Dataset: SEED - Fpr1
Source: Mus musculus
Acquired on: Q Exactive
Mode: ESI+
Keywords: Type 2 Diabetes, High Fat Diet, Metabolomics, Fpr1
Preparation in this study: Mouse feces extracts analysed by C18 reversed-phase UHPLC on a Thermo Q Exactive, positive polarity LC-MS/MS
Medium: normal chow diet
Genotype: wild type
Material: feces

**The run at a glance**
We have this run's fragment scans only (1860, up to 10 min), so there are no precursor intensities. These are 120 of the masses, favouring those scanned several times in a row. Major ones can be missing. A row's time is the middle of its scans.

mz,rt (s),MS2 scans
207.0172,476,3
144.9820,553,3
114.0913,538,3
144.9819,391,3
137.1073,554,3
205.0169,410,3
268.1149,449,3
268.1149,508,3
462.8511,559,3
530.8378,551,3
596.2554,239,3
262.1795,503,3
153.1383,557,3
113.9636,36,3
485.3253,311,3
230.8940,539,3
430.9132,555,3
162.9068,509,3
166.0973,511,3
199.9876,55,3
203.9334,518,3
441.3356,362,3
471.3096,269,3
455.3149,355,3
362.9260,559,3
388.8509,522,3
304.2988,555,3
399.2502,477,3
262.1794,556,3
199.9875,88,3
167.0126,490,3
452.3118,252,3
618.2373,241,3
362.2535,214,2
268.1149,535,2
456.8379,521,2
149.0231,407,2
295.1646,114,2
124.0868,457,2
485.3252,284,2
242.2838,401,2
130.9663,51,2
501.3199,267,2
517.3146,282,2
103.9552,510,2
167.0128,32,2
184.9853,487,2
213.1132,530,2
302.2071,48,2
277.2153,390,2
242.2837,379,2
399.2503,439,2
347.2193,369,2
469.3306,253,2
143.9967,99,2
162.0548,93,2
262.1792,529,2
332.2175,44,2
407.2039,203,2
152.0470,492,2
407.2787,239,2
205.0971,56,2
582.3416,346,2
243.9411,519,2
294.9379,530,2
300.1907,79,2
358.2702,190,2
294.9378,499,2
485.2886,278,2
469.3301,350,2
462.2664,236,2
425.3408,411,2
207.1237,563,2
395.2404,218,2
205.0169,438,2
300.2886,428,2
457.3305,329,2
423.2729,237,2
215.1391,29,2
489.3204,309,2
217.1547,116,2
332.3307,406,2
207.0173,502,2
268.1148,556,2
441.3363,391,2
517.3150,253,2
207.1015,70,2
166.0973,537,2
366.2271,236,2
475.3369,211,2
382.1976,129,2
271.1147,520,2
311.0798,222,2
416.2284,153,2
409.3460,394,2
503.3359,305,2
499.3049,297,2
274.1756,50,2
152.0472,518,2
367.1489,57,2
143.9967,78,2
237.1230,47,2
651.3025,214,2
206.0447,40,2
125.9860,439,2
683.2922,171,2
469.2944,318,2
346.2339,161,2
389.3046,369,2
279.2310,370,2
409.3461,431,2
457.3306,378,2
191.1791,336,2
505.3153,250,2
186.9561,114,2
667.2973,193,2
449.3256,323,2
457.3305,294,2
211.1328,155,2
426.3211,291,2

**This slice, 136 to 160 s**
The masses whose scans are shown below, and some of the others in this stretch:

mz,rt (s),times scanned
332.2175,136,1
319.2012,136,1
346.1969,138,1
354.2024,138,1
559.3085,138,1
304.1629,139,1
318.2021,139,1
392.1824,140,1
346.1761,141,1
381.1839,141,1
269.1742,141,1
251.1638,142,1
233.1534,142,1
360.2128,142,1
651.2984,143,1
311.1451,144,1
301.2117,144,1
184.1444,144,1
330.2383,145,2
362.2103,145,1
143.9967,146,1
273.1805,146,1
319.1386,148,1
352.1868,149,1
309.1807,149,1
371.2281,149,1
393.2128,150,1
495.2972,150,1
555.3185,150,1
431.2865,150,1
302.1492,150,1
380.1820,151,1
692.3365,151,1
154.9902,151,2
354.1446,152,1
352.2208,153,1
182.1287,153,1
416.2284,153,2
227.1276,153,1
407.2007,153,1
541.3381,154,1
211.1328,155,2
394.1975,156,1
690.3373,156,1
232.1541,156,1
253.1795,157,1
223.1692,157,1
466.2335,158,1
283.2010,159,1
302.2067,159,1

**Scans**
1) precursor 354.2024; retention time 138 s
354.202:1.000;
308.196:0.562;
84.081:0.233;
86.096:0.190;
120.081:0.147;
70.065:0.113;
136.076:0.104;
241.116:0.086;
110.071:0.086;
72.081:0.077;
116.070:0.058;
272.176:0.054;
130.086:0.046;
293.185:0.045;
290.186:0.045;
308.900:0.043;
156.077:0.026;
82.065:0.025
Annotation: C17H28N3O5+ fits the precursor's mass; [M+H]+ of C17H27N3O5. Structure not assigned.
Peak formulas, by exact mass: 354.202 C17H28N3O5+ (precursor) | 308.196 C16H26N3O3+ loss of CH2O2 | 293.185 C16H25N2O3+ loss of CH3NO2 | 290.186 C16H24N3O2+ loss of CH2O2 + H2O | 272.176 C16H22N3O+ | 156.077 C6H10N3O2+ | 136.076 C8H10NO+ | 130.086 C6H12NO2+ | 120.081 C8H10N+ | 116.070 C5H10NO2+ | 110.071 C5H8N3+ | 86.096 C5H12N+ | 84.081 C5H10N+ | 82.065 C5H8N+ | 72.081 C4H10N+ | 70.065 C4H8N+

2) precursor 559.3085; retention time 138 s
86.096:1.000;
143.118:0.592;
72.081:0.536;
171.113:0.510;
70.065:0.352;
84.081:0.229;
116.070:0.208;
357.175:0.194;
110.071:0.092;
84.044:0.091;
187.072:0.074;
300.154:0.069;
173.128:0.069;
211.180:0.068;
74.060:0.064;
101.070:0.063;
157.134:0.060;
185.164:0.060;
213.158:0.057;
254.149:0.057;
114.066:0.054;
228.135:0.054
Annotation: Tentative composition C24H43N6O9+.
Peak formulas, by exact mass: 357.175 C15H25N4O6+ | 228.135 C10H18N3O3+ | 211.180 C12H23N2O+ | 187.072 C7H11N2O4+ | 173.128 C8H17N2O2+ | 171.113 C8H15N2O2+ | 157.134 C8H17N2O+ | 143.118 C7H15N2O+ | 116.070 C5H10NO2+ | 114.066 C4H8N3O+ | 110.071 C5H8N3+ | 101.070 C4H9N2O+ | 86.096 C5H12N+ | 84.081 C5H10N+ | 84.044 C4H6NO+ | 74.060 C3H8NO+ | 72.081 C4H10N+ | 70.065 C4H8N+

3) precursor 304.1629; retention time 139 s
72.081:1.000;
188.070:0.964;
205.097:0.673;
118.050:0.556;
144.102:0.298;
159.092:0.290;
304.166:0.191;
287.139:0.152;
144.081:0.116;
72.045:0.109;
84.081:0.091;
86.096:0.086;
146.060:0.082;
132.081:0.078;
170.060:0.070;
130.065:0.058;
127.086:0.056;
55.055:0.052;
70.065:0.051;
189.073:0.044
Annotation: By mass alone: 144.102 C7H14NO2+, 132.081 C9H10N+, 127.086 C6H11N2O+, 118.050 C4H8NO3+, 86.096 C5H12N+, 84.081 C5H10N+, 72.081 C4H10N+, 72.045 C3H6NO+, 70.065 C4H8N+, 55.055 C4H7+. Candidate ion formulas, none certain: C14H23N3NaO3+, score 0.15.

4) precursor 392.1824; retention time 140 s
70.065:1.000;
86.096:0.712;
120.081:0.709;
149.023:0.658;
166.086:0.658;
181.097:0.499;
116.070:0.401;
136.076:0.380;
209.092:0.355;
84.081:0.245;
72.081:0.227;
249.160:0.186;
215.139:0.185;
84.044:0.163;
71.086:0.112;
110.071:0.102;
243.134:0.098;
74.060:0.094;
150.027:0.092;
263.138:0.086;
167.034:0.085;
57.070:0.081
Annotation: [M+H]+ of C19H25N3O6; a weak lead is Glu-Phe-Pro, NC(CCC(=O)O)C(=O)NC(Cc1ccccc1)C(=O)N1CCCC1C(=O)O or something close to it.
Peak formulas, by exact mass: 263.138 C14H19N2O3+ | 249.160 C14H21N2O2+ | 243.134 C11H19N2O4+ | 215.139 C10H19N2O3+ | 209.092 C10H13N2O3+ | 181.097 C9H13N2O2+ | 167.034 C8H7O4+ | 166.086 C9H12NO2+ | 149.023 C8H5O3+ | 136.076 C8H10NO+ | 120.081 C8H10N+ | 116.070 C5H10NO2+ | 110.071 C5H8N3+ | 86.096 C5H12N+ | 84.081 C5H10N+ | 84.044 C4H6NO+ | 74.060 C3H8NO+ | 72.081 C4H10N+ | 71.086 C5H11+ | 70.065 C4H8N+ | 57.070 C4H9+

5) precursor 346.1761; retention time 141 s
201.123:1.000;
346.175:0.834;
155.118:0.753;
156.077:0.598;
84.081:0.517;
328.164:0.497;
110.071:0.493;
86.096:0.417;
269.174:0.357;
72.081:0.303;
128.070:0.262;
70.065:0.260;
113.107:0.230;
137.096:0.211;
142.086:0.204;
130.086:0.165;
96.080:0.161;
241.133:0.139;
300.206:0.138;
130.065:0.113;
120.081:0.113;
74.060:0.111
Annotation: Tentative composition C18H24N3O4+.
Possible structures for C18H23N3O4 [M+H]+ (probability): CC(=O)NC(CCCCNCC(=O)c1c[nH]c2ccccc12)C(=O)O (in silico), p=0.16 | something else, p=0.84
Peak formulas, by exact mass: 346.175 C18H24N3O4+ (precursor) | 328.164 C18H22N3O3+ loss of H2O | 241.133 C15H17N2O+ | 201.123 C9H17N2O3+ | 156.077 C6H10N3O2+ | 155.118 C8H15N2O+ | 142.086 C7H12NO2+ | 137.096 C9H13O+ | 130.086 C6H12NO2+ | 130.065 C9H8N+ | 128.070 C6H10NO2+ | 120.081 C8H10N+ | 113.107 C6H13N2+ | 110.071 C5H8N3+ | 96.080 C6H10N+ | 86.096 C5H12N+ | 84.081 C5H10N+ | 74.060 C3H8NO+ | 72.081 C4H10N+ | 70.065 C4H8N+

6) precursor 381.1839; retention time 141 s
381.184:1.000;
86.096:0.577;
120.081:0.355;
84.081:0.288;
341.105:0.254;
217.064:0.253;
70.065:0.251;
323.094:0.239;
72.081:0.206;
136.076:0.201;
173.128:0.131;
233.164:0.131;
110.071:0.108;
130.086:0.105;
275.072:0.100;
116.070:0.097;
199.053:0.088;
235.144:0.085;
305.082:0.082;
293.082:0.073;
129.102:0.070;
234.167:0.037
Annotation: By mass alone: 136.076 C8H10NO+, 120.081 C8H10N+, 116.070 C5H10NO2+, 110.071 C5H8N3+, 86.096 C5H12N+, 84.081 C5H10N+, 72.081 C4H10N+, 70.065 C4H8N+. Commonly read as 136.076 (tyrosine immonium), 120.081 (phenylalanine immonium), 110.071 (histidine immonium), though other structures fit. Candidate ion formulas, none certain: C19H29N2O4S+, score 0.30.

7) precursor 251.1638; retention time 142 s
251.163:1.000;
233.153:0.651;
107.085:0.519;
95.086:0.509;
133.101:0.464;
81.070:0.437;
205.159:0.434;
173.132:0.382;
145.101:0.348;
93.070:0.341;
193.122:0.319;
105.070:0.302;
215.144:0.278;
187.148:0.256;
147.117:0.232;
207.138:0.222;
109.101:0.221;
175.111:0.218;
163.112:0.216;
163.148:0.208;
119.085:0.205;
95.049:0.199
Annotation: Precursor loses H2O to 233.153, 2 H2O to 215.144, CH2O2 to 205.159, CH2O2 + H2O to 187.148. By mass alone: 173.132 C13H17+, 163.148 C12H19+, 163.112 C11H15O+, 147.117 C11H15+, 145.101 C11H13+, 133.101 C10H13+, 119.085 C9H11+, 109.101 C8H13+, 107.085 C8H11+, 105.070 C8H9+, 95.086 C7H11+, 95.049 C6H7O+, 93.070 C7H9+, 81.070 C6H9+.

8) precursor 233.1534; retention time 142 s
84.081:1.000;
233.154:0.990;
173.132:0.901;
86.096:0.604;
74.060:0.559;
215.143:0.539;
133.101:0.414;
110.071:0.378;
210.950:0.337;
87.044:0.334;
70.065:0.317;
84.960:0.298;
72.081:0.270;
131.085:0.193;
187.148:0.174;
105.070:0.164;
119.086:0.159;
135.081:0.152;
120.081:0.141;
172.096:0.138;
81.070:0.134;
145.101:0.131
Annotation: Precursor loses H2O to 215.143, CH2O2 to 187.148, C2H4O2 to 173.132. By mass alone: 173.132 C13H17+, 145.101 C11H13+, 135.081 C9H11O+, 133.101 C10H13+, 131.085 C10H11+, 119.086 C9H11+, 105.070 C8H9+, 87.044 C4H7O2+, 86.096 C5H12N+, 84.081 C5H10N+, 81.070 C6H9+, 72.081 C4H10N+, 70.065 C4H8N+. Commonly read as 86.096 (leucine or isoleucine immonium), 84.081 (lysine or pipecolate immonium), 70.065 (proline immonium), though other structures fit.

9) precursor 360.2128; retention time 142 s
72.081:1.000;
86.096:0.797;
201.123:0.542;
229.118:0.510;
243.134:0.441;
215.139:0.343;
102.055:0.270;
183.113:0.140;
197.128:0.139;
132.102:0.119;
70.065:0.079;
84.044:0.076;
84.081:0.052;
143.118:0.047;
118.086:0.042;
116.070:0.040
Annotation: C16H30N3O6+; most likely C16H29N3O6 as [M+H]+. No structure assigned.
Possible structures for C16H29N3O6 [M+H]+ (probability): Val-Glu-Ile, CCC(C)C(NC(=O)C(CCC(=O)O)NC(=O)C(N)C(C)C)C(=O)O, p=0.07 | Glu-Val-Ile, CCC(C)C(NC(=O)C(NC(=O)C(N)CCC(=O)O)C(C)C)C(=O)O, p=0.03 | something else, p=0.90
Peak formulas, by exact mass: 243.134 C11H19N2O4+ | 229.118 C10H17N2O4+ | 215.139 C10H19N2O3+ | 201.123 C9H17N2O3+ | 197.128 C10H17N2O2+ | 183.113 C9H15N2O2+ | 143.118 C7H15N2O+ | 132.102 C6H14NO2+ | 118.086 C5H12NO2+ | 116.070 C5H10NO2+ | 102.055 C4H8NO2+ | 86.096 C5H12N+ | 84.081 C5H10N+ | 84.044 C4H6NO+ | 72.081 C4H10N+ | 70.065 C4H8N+

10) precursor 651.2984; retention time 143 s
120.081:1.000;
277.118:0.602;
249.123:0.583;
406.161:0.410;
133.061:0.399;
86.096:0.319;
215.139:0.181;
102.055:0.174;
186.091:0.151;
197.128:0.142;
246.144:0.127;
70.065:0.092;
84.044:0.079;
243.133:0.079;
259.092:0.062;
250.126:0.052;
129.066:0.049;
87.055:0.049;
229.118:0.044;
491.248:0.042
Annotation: C29H43N6O11+; most likely C29H42N6O11 as [M+H]+. No structure assigned. Class: Carboxylic acids and derivatives.
Peak formulas, by exact mass: 406.161 C19H24N3O7+ | 277.118 C14H17N2O4+ | 259.092 C10H15N2O6+ | 249.123 C13H17N2O3+ | 246.144 C10H20N3O4+ | 243.133 C11H19N2O4+ | 229.118 C10H17N2O4+ | 215.139 C10H19N2O3+ | 197.128 C10H17N2O2+ | 186.091 C12H12NO+ | 133.061 C4H9N2O3+ | 129.066 C5H9N2O2+ | 120.081 C8H10N+ | 102.055 C4H8NO2+ | 87.055 C3H7N2O+ | 86.096 C5H12N+ | 84.044 C4H6NO+ | 70.065 C4H8N+

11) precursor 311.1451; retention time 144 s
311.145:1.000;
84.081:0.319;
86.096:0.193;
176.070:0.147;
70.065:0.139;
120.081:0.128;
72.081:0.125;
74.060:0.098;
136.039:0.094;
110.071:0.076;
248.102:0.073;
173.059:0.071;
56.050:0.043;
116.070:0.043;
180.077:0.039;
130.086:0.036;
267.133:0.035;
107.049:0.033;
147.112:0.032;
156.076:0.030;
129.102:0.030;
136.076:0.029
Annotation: Tentative composition C12H19N6O4+. This spectrum alone may not be enough to confirm it.
Peak formulas, by exact mass: 311.145 C12H19N6O4+ (precursor) | 267.133 C11H17N5O3+• | 180.077 C8H10N3O2+ | 156.076 C6H10N3O2+ | 147.112 C6H15N2O2+ | 136.076 C8H10NO+ | 136.039 C7H6NO2+ | 130.086 C6H12NO2+ | 129.102 C6H13N2O+ | 120.081 C8H10N+ | 116.070 C5H10NO2+ | 110.071 C5H8N3+ | 107.049 C7H7O+ | 86.096 C5H12N+ | 84.081 C5H10N+ | 74.060 C3H8NO+ | 72.081 C4H10N+ | 70.065 C4H8N+ | 56.050 C3H6N+

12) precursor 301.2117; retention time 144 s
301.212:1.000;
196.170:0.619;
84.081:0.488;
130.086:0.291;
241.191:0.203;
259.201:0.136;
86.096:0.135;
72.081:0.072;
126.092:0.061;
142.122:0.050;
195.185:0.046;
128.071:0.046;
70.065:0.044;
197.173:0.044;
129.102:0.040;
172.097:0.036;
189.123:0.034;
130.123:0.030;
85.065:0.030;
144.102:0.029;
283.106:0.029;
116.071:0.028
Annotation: Level 3: related to the [M+H]+ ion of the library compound, CCC=CCCCNCCCCC(NC(C)=O)C(=O)O, with +O (+15.9949 Da). Likely C15H28N2O4, observed as [M+H]+. The link is tentative.
Peak formulas, by exact mass: 301.212 C15H29N2O4+ (precursor) | 259.201 C13H27N2O3+ loss of C2H2O | 241.191 C13H25N2O2+ loss of C2H4O2 | 196.170 C12H22NO+ | 172.097 C8H14NO3+ | 130.123 C7H16NO+ | 130.086 C6H12NO2+ | 129.102 C6H13N2O+ | 126.092 C7H12NO+ | 86.096 C5H12N+ | 84.081 C5H10N+

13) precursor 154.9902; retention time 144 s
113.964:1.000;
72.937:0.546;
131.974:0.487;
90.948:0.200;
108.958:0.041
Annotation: Likely inorganic or metal-containing ion.

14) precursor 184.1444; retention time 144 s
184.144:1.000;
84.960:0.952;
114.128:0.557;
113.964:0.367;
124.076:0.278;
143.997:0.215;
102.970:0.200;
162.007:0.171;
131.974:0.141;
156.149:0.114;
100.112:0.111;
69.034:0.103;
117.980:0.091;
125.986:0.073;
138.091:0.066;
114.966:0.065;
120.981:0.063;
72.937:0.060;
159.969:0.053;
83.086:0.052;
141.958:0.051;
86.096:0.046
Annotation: Tentative composition C9H18N3O+.

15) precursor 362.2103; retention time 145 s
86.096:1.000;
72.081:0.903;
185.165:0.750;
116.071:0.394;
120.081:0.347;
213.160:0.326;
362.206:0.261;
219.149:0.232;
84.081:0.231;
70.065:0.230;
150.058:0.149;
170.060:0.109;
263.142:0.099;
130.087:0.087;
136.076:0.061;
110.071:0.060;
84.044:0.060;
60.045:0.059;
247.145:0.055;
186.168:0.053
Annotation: C16H32N3O4S+; most likely C16H31N3O4S as [M+H]+. No structure assigned. Class: Polypeptides.
Possible structures for C16H31N3O4S [M+H]+ (probability): Ile-Val-Met, CCC(C)C(N)C(=O)NC(C(=O)NC(CCSC)C(=O)O)C(C)C, p=0.19 | Leu-Val-Met, CSCCC(NC(=O)C(NC(=O)C(N)CC(C)C)C(C)C)C(=O)O, p=0.05 | Val-Ile-Met, CCC(C)C(NC(=O)C(N)C(C)C)C(=O)NC(CCSC)C(=O)O, p=0.04 | something else, p=0.72
Peak formulas, by exact mass: 263.142 C11H23N2O3S+ loss of C5H9NO | 247.145 C14H19N2O2+ | 219.149 C13H19N2O+ | 213.160 C11H21N2O2+ | 185.165 C10H21N2O+ | 150.058 C5H12NO2S+ | 136.076 C8H10NO+ | 130.087 C6H12NO2+ | 120.081 C8H10N+ | 116.071 C5H10NO2+ | 110.071 C5H8N3+ | 86.096 C5H12N+ | 84.081 C5H10N+ | 84.044 C4H6NO+ | 72.081 C4H10N+ | 70.065 C4H8N+ | 60.045 C2H6NO+

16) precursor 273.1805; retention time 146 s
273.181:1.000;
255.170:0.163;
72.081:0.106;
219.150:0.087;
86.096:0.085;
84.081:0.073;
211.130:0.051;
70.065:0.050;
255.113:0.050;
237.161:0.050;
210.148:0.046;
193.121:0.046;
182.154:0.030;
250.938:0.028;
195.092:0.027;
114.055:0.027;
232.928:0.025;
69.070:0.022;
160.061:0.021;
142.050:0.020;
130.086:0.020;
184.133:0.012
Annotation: Tentative composition C13H25N2O4+.
Peak formulas, by exact mass: 273.181 C13H25N2O4+ (precursor) | 255.170 C13H23N2O3+ loss of H2O | 237.161 C13H21N2O2+ loss of 2 H2O | 219.150 C13H19N2O+ loss of 3 H2O | 210.148 C12H20NO2+ loss of CH5NO2 | 184.133 C10H18NO2+ loss of C3H7NO2 | 182.154 C11H20NO+ loss of C2H5NO3 | 160.061 C6H10NO4+ | 142.050 C6H8NO3+ | 130.086 C6H12NO2+ | 114.055 C5H8NO2+ | 86.096 C5H12N+ | 84.081 C5H10N+ | 72.081 C4H10N+ | 70.065 C4H8N+ | 69.070 C5H9+

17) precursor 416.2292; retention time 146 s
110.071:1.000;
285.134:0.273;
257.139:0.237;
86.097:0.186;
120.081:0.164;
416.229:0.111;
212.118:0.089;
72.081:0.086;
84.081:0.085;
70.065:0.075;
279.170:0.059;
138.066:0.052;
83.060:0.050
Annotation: [M+H]+ of C21H29N5O4; a weak lead is CC(C)CC(NC(=O)C(N)Cc1cnc[nH]1)C(=O)NC(Cc1ccccc1)C(=O)O or something close to it.
Peak formulas, by exact mass: 416.229 C21H30N5O4+ (precursor) | 285.134 C15H17N4O2+ | 279.170 C15H23N2O3+ | 257.139 C14H17N4O+ | 212.118 C13H14N3+ | 138.066 C6H8N3O+ | 120.081 C8H10N+ | 110.071 C5H8N3+ | 86.097 C5H12N+ | 84.081 C5H10N+ | 83.060 C4H7N2+ | 72.081 C4H10N+ | 70.065 C4H8N+

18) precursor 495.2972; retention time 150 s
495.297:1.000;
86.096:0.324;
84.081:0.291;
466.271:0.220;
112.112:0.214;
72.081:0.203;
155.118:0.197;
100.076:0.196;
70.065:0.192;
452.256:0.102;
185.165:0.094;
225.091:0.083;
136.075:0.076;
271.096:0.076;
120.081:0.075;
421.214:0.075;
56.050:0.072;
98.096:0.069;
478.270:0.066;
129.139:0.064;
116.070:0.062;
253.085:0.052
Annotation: C28H39N4O4+; most likely C28H38N4O4 as [M+H]+. No structure assigned.
Possible structures for C28H38N4O4 [M+H]+ (probability): O=C1CC2NCCCNCCCCN(CCCN1)C(=O)CCc1ccc(O)c(c1)Oc1ccc2cc1 (in silico), p=0.17 | something else, p=0.83
Peak formulas, by exact mass: 495.297 C28H39N4O4+ (precursor) | 478.270 C28H36N3O4+ loss of NH3 | 466.271 C27H36N3O4+ loss of CH3N | 452.256 C26H34N3O4+ loss of C2H5N | 421.214 C25H29N2O4+ loss of C3H10N2 | 271.096 C16H15O4+ | 253.085 C16H13O3+ | 225.091 C15H13O2+ | 185.165 C10H21N2O+ | 155.118 C8H15N2O+ | 136.075 C8H10NO+ | 129.139 C7H17N2+ | 120.081 C8H10N+ | 116.070 C5H10NO2+ | 112.112 C7H14N+ | 100.076 C5H10NO+ | 98.096 C6H12N+ | 86.096 C5H12N+ | 84.081 C5H10N+ | 72.081 C4H10N+ | 70.065 C4H8N+ | 56.050 C3H6N+

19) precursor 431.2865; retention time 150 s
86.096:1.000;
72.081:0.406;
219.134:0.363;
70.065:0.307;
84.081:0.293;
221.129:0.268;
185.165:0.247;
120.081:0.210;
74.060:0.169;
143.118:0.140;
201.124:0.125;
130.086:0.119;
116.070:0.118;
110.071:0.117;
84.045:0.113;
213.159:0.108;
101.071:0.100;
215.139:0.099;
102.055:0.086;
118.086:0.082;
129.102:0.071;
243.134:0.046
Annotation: C20H39N4O6+; most likely C20H38N4O6 as [M+H]+. No structure assigned. Class: Polypeptides.
Peak formulas, by exact mass: 243.134 C11H19N2O4+ | 221.129 C12H17N2O2+ | 219.134 C9H19N2O4+ | 215.139 C10H19N2O3+ | 213.159 C11H21N2O2+ | 201.124 C9H17N2O3+ | 185.165 C10H21N2O+ | 143.118 C7H15N2O+ | 130.086 C6H12NO2+ | 129.102 C6H13N2O+ | 120.081 C8H10N+ | 118.086 C5H12NO2+ | 116.070 C5H10NO2+ | 110.071 C5H8N3+ | 102.055 C4H8NO2+ | 101.071 C4H9N2O+ | 86.096 C5H12N+ | 84.081 C5H10N+ | 84.045 C4H6NO+ | 74.060 C3H8NO+ | 72.081 C4H10N+ | 70.065 C4H8N+

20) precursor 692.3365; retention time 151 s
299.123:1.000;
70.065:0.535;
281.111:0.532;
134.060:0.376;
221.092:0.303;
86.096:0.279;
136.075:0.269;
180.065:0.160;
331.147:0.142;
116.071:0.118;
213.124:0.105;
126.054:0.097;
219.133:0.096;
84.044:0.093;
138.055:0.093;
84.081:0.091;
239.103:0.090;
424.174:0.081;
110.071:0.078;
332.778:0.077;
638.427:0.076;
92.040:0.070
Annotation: By mass alone: 138.055 C7H8NO2+, 116.071 C5H10NO2+, 110.071 C5H8N3+, 86.096 C5H12N+, 84.081 C5H10N+, 84.044 C4H6NO+, 70.065 C4H8N+. Commonly read as 86.096 (leucine or isoleucine immonium), 70.065 (proline immonium), though other structures fit.

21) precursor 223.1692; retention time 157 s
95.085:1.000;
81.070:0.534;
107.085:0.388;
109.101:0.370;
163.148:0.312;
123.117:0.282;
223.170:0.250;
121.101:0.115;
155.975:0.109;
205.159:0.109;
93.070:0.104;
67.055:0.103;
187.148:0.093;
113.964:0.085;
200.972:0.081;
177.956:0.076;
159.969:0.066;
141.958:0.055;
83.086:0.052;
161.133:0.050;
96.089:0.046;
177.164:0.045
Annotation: Composition C14H23O2+; not identified further.
Peak formulas, by exact mass: 223.170 C14H23O2+ (precursor) | 205.159 C14H21O+ loss of H2O | 187.148 C14H19+ loss of 2 H2O | 177.164 C13H21+ loss of CH2O2 | 163.148 C12H19+ loss of C2H4O2 | 161.133 C12H17+ loss of C2H6O2 | 123.117 C9H15+ | 121.101 C9H13+ | 109.101 C8H13+ | 107.085 C8H11+ | 95.085 C7H11+ | 93.070 C7H9+ | 83.086 C6H11+ | 81.070 C6H9+ | 67.055 C5H7+

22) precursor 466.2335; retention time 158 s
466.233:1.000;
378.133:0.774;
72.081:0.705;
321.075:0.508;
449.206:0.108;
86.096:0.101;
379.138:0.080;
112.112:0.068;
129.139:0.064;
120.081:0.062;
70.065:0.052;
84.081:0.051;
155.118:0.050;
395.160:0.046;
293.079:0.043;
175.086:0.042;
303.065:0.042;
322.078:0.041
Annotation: C26H32N3O5+ fits the precursor's mass; [M+H]+ of C26H31N3O5. Structure not assigned.
Peak formulas, by exact mass: 466.233 C26H32N3O5+ (precursor) | 449.206 C26H29N2O5+ loss of NH3 | 395.160 C22H23N2O5+ loss of C4H9N | 378.133 C22H20NO5+ loss of C4H12N2 | 321.075 C19H13O5+ | 175.086 C10H11N2O+ | 155.118 C8H15N2O+ | 129.139 C7H17N2+ | 120.081 C8H10N+ | 112.112 C7H14N+ | 86.096 C5H12N+ | 84.081 C5H10N+ | 72.081 C4H10N+ | 70.065 C4H8N+

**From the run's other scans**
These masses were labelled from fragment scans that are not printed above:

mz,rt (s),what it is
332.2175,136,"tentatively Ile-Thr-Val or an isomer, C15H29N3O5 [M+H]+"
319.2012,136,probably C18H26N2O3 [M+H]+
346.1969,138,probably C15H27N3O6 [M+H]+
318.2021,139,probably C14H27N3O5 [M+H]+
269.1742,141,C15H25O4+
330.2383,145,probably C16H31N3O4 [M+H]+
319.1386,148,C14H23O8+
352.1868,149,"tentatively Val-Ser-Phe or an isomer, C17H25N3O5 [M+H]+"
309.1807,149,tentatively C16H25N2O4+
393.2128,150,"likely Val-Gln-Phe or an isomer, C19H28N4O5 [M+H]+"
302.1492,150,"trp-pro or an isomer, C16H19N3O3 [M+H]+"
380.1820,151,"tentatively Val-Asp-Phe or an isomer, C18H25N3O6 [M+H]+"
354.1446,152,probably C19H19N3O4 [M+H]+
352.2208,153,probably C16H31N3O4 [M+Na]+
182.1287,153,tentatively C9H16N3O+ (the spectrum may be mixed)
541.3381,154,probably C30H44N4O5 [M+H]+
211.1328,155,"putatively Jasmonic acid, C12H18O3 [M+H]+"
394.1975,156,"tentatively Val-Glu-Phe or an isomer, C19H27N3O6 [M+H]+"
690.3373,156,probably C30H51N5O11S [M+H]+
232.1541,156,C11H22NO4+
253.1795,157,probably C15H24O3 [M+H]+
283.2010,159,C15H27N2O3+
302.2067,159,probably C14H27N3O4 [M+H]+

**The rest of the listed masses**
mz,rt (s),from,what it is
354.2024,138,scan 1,probably C17H27N3O5 [M+H]+
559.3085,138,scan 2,tentatively C24H43N6O9+
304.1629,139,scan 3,unassigned
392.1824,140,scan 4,"tentatively Glu-Phe-Pro or an isomer, C19H25N3O6 [M+H]+"
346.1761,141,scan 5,tentatively C18H24N3O4+
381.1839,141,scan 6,unassigned
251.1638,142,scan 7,unassigned
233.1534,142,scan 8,unassigned
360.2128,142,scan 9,probably C16H29N3O6 [M+H]+
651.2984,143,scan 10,probably C29H42N6O11 [M+H]+
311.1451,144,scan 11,tentatively C12H19N6O4+
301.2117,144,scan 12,probably C15H28N2O4 [M+H]+
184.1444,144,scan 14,tentatively C9H18N3O+
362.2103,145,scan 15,probably C16H31N3O4S [M+H]+
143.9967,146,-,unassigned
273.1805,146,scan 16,tentatively C13H25N2O4+
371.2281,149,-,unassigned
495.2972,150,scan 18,probably C28H38N4O4 [M+H]+
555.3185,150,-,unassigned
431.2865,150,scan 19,probably C20H38N4O6 [M+H]+
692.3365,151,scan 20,unassigned
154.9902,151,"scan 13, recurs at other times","probably an inorganic or metal-containing ion (perhaps background, or a peak's tail)"
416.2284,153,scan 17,"tentatively CC(C)CC(NC(=O)C(N)Cc1cnc[nH]1)C(=O)NC(Cc1ccccc1)C(=O)O or an isomer, C21H29N5O4 [M+H]+"
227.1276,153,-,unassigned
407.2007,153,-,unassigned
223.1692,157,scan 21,C14H23O2+
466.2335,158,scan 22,probably C26H31N3O5 [M+H]+